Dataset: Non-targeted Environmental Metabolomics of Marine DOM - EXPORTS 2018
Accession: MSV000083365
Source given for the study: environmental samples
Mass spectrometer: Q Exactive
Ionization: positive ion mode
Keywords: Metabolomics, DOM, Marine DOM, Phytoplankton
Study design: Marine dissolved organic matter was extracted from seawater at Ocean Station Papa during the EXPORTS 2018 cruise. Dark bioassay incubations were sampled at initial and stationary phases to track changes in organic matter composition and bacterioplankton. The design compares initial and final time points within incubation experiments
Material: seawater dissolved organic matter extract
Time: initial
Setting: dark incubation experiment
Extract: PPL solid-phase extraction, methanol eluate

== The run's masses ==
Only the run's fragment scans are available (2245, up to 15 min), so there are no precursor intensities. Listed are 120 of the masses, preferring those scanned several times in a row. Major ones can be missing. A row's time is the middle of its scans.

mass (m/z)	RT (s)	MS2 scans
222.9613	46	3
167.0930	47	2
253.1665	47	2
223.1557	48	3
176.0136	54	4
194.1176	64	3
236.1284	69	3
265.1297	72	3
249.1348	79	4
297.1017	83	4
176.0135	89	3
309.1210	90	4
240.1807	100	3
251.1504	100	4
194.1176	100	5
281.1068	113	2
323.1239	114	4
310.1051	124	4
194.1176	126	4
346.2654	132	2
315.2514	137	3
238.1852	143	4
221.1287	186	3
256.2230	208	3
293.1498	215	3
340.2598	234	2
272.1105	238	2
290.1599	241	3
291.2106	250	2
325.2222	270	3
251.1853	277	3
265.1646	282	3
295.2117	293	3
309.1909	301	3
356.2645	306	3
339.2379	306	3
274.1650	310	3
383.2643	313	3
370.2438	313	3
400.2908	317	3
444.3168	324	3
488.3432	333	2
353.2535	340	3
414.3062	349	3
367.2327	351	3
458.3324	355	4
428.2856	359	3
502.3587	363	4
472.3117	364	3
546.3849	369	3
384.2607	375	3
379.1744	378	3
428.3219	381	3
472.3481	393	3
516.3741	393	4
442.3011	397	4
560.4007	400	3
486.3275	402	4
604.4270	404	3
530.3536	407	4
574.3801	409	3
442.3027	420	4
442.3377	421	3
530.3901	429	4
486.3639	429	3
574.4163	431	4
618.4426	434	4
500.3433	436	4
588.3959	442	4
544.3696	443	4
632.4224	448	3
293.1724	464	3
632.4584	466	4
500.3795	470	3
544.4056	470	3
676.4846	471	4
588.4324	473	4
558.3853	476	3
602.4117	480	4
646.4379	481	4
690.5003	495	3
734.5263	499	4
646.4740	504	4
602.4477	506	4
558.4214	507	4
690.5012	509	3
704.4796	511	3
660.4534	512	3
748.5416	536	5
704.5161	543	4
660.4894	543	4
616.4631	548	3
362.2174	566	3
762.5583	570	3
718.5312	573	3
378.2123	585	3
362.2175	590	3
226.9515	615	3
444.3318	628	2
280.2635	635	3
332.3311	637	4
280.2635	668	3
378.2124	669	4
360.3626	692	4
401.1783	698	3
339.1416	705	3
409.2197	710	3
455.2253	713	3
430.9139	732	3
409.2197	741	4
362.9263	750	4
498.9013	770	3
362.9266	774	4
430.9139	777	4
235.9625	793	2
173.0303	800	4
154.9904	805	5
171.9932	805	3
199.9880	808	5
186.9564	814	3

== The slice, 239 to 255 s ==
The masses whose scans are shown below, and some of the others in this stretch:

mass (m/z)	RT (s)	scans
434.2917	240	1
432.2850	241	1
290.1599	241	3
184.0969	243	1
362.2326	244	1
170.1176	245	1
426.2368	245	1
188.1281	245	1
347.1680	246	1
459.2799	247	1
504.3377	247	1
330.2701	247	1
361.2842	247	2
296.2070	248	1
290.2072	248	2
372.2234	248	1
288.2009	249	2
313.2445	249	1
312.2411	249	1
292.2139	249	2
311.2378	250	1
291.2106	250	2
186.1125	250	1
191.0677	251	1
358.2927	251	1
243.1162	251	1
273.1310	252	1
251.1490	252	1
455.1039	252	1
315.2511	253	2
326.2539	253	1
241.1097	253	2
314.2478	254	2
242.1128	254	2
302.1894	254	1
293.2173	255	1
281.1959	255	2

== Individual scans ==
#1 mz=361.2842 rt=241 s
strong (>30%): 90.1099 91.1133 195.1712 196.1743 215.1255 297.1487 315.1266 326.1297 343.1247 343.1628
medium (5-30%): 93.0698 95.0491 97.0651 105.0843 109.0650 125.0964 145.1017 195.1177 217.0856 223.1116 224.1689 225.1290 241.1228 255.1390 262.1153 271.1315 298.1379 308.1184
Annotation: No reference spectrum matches. Formula: undetermined. Small ions: 145.1017 C11H13+, 125.0964 C8H13O+, 109.0650 C7H9O+, 97.0651 C6H9O+, 95.0491 C6H7O+, 93.0698 C7H9+.

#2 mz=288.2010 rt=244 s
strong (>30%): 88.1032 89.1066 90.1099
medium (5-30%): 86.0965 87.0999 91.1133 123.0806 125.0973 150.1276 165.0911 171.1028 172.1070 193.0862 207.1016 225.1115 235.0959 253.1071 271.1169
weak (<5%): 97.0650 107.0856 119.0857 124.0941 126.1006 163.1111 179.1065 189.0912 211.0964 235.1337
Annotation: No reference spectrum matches. Formula: undetermined. Small ions: 86.0965 C5H12N+.

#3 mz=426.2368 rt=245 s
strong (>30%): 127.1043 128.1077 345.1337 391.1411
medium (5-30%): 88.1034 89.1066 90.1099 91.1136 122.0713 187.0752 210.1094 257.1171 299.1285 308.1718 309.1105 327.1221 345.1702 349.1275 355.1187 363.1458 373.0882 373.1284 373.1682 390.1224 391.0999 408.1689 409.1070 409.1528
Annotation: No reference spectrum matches. Formula: undetermined. Small ions: 122.0713 C6H8N3+.

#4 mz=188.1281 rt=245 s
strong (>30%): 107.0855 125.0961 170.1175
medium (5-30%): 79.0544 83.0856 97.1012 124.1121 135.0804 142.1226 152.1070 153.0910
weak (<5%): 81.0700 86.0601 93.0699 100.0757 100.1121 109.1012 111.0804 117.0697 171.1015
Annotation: [M+H]+ of C9H17NO3; best candidate, uncertain: 9-amino-9-oxononanoic acid, NC(=O)CCCCCCCC(=O)O. Estimated probability 0.53. Likely class: Fatty Acyls.
Annotated peaks:
  79.0544: C6H7+
  83.0856: C6H11+
  93.0699: C7H9+
  97.1012: C7H13+ (loss of C2H5NO3)
  107.0855: C8H11+
  124.1121: C8H14N+ (loss of CH2O2 + H2O)
  125.0961: C8H13O+ (loss of CH5NO2)
  135.0804: C9H11O+ (loss of 2 H2O + NH3)
  142.1226: C8H16NO+ (loss of CH2O2)
  152.1070: C9H14NO+ (loss of 2 H2O)
  153.0910: C9H13O2+ (loss of H2O + NH3)
  170.1175: C9H16NO2+ (loss of H2O)
Ranked candidates for C9H17NO3 [M+H]+:
  9-amino-9-oxononanoic acid, NC(=O)CCCCCCCC(=O)O 0.53
  8-amino-7-oxononanoic acid, CC(N)C(=O)CCCCCC(=O)O 0.07
  8-amino-2-methyl-8-oxooctanoic acid, CC(CCCCCC(N)=O)C(=O)O 0.05
  none of these 0.35

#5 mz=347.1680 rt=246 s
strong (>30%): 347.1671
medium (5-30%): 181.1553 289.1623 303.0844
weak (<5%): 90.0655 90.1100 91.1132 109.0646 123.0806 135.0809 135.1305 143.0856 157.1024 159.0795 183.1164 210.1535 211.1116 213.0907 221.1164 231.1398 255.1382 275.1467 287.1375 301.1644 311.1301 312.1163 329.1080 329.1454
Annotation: Tentative composition C14H28NaO8+. This ion alone may not settle the call.

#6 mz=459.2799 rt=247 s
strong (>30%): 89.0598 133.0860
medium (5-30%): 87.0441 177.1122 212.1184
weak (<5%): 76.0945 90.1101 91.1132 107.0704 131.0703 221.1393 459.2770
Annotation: Likely decaethylene glycol, OCCOCCOCCOCCOCCOCCOCCOCCOCCOCCO (C20H42O11, [M+H]+). Estimated probability 0.74. Likely class: Organooxygen compounds.
Annotated peaks:
  87.0441: C4H7O2+
  89.0598: C4H9O2+ (piece *CCOCCO)
  133.0860: C6H13O3+ (piece *CCOCCOCCO)
  177.1122: C8H17O4+ (piece *CCOCCOCCOCCO)
  459.2770: precursor
Ranked candidates for C20H42O11 [M+H]+:
  decaethylene glycol, OCCOCCOCCOCCOCCOCCOCCOCCOCCOCCO 0.74
  none of these 0.26

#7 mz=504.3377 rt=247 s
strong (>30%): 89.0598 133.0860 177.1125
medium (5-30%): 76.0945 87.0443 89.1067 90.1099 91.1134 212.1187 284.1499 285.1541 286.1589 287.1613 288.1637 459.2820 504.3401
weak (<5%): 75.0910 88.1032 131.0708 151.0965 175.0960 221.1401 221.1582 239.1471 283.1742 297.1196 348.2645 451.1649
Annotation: [M+NH4]+ of C22H46O11; best candidate, uncertain: CCOCCOCCOCCOCCOCCOCCOCCOCCOCCOCCO. Estimated probability 0.52. Likely class: Organooxygen compounds.
Annotated peaks:
  87.0443: C4H7O2+
  89.0598: C4H9O2+
  133.0860: C6H13O3+
  177.1125: C8H17O4+
  285.1541: C11H25O8+
  504.3401: precursor
Ranked candidates for C22H46O11 [M+NH4]+:
  CCOCCOCCOCCOCCOCCOCCOCCOCCOCCOCCO 0.52
  OCCOCCOCCOCCOCCCCOCCOCCOCCOCCOCCO 0.03
  none of these 0.45

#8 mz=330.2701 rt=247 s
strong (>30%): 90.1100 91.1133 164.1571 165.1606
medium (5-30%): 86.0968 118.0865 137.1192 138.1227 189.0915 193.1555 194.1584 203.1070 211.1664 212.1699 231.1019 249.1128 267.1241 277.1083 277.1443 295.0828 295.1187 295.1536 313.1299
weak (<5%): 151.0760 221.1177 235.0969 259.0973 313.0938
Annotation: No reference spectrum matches. Formula: undetermined. Small ions: 118.0865 C5H12NO2+, 86.0968 C5H12N+.

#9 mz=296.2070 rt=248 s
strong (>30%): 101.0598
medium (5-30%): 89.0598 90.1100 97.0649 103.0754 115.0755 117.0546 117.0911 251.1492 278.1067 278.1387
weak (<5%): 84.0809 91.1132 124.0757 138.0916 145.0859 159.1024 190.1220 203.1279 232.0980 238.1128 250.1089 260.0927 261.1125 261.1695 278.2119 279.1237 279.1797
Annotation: C13H30NO6+; most likely C13H26O6 as [M+NH4]+. No structure assigned. Estimated probability 0.93.
Annotated peaks:
  89.0598: C4H9O2+
  97.0649: C6H9O+
  101.0598: C5H9O2+
  103.0754: C5H11O2+
  115.0755: C6H11O2+
  117.0546: C5H9O3+
  117.0911: C6H13O2+
  251.1492: C11H23O6+ (loss of C2H7N)
  261.1695: C13H25O5+ (loss of H2O + NH3)

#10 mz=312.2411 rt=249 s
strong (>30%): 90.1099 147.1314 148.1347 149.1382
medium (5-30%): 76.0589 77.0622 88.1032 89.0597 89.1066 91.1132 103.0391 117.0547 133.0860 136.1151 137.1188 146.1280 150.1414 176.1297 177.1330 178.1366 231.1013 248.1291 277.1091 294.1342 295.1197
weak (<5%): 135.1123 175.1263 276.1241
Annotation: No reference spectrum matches. Formula: undetermined. Small ions: 103.0391 C4H7O3+, 89.0597 C4H9O2+.

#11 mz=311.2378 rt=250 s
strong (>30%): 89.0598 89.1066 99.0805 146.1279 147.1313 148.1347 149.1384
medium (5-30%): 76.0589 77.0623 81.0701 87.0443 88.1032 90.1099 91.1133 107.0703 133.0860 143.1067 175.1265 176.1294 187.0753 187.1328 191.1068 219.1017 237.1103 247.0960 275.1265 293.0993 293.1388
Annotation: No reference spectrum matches. Formula: undetermined. Small ions: 107.0703 C4H11O3+, 99.0805 C6H11O+, 89.0598 C4H9O2+, 87.0443 C4H7O2+, 81.0701 C6H9+. Commonly read as 89.0598 (polyethylene glycol unit), though other structures fit.

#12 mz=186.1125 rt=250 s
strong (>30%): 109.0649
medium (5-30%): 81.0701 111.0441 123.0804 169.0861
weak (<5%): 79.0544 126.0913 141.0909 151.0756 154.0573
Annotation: Composition C9H16NO3+; not identified further. Estimated probability 1.00.
Annotated peaks:
  81.0701: C6H9+
  109.0649: C7H9O+ (loss of C2H7NO2)
  111.0441: C6H7O2+ (loss of C3H9NO)
  123.0804: C8H11O+ (loss of CH5NO2)
  169.0861: C9H13O3+ (loss of NH3)

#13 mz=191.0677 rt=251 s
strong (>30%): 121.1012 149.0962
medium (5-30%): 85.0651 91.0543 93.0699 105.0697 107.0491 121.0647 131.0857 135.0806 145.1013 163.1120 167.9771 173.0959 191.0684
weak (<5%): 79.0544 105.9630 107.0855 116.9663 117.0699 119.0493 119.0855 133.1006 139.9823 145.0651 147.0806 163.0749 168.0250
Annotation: Composition C9H12NaO3+; not identified further. This ion alone may not settle the call. Much of the strong signal is not assigned to this ion.

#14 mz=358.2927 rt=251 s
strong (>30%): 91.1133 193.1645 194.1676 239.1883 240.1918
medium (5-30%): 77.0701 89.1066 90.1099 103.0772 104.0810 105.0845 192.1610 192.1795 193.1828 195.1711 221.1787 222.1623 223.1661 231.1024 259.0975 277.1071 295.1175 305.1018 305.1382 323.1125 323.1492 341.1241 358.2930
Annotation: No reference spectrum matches. Formula: undetermined.

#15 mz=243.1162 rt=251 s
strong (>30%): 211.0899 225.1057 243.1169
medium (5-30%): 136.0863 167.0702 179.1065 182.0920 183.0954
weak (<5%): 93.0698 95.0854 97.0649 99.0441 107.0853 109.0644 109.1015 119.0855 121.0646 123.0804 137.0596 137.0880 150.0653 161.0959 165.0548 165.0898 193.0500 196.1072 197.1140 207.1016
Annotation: C11H19N2O2S+; most likely C11H18N2O2S as [M+H]+. No structure assigned. Estimated probability 0.84.
Annotated peaks:
  97.0649: C6H9O+
  179.1065: C11H15O2+ (loss of H4N2S)
  183.0954: C9H15N2S+ (loss of C2H4O2)
  211.0899: C10H15N2OS+ (loss of CH4O)
  225.1057: C11H17N2OS+ (loss of H2O)
  243.1169: precursor

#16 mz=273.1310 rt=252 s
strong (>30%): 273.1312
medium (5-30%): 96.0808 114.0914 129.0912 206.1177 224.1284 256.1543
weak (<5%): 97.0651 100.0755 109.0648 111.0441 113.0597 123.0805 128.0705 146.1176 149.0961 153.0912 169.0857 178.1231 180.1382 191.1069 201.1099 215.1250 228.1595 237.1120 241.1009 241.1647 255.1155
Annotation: Tentative composition C11H22NaO6+. This ion alone may not settle the call.

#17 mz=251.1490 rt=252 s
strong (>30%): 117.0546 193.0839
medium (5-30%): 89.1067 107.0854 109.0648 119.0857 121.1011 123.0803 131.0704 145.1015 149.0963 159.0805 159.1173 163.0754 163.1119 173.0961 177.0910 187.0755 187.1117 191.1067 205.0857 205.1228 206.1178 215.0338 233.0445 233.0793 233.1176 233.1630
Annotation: Tentative composition C11H23O6+. Estimated probability 0.57.
Annotated peaks:
  107.0854: C8H11+
  109.0648: C7H9O+
  117.0546: C5H9O3+
  119.0857: C9H11+
  121.1011: C9H13+
  123.0803: C8H11O+
  131.0704: C6H11O3+
  149.0963: C10H13O+
  163.0754: C10H11O2+

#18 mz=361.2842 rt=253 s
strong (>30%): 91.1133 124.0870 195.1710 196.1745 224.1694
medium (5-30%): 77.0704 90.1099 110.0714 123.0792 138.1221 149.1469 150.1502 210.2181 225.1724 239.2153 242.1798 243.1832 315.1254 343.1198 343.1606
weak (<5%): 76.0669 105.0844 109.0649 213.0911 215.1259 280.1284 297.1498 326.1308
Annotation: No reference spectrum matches. Formula: undetermined. Small ions: 124.0870 C6H10N3+, 110.0714 C5H8N3+. Commonly read as 110.0714 (histidine immonium), though other structures fit.

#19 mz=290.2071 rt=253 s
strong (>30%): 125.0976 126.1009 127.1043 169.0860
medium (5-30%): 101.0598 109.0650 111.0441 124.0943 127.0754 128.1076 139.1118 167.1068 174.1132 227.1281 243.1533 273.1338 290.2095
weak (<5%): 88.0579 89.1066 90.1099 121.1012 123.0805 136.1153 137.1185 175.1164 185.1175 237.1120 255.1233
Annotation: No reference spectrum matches. Formula: undetermined. Small ions: 139.1118 C9H15O+, 127.0754 C7H11O2+, 111.0441 C6H7O2+, 101.0598 C5H9O2+.

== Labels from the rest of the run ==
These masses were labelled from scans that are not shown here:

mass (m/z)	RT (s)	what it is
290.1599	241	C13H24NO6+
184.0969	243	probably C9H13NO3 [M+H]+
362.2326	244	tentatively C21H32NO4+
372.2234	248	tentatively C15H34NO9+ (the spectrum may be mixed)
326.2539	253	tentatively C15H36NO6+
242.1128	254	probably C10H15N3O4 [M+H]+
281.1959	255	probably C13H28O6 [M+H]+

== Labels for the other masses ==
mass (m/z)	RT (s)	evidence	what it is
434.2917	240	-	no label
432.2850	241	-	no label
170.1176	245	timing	probably [M+H-H2O]+ of the molecule that gives 188.1281 (tentatively 9-amino-9-oxononanoic acid)
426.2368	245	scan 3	no label
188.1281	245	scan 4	tentatively 9-amino-9-oxononanoic acid, C9H17NO3 [M+H]+
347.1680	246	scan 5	tentatively C14H28NaO8+
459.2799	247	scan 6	likely decaethylene glycol, C20H42O11 [M+H]+, usually a lab contaminant
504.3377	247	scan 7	tentatively CCOCCOCCOCCOCCOCCOCCOCCOCCOCCOCCO, C22H46O11 [M+NH4]+, usually a lab contaminant
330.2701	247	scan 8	no label
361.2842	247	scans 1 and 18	no label
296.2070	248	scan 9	probably C13H26O6 [M+NH4]+
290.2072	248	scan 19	no label
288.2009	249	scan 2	no label
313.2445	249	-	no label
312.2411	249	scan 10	no label
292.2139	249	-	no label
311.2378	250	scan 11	no label
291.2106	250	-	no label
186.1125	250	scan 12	C9H16NO3+
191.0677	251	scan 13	probably C9H12NaO3+ (the spectrum may be mixed)
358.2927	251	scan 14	no label
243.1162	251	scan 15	probably C11H18N2O2S [M+H]+
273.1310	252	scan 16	tentatively C11H22NaO6+
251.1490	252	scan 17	tentatively C11H23O6+
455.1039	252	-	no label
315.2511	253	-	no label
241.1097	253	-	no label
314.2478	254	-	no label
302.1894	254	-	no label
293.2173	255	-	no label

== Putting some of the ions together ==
- At 245 s, 2 masses probably come from one molecule, tentatively 9-amino-9-oxononanoic acid (C9H17NO3): 188.1281 [M+H]+ and 170.1176 [M+H-H2O]+.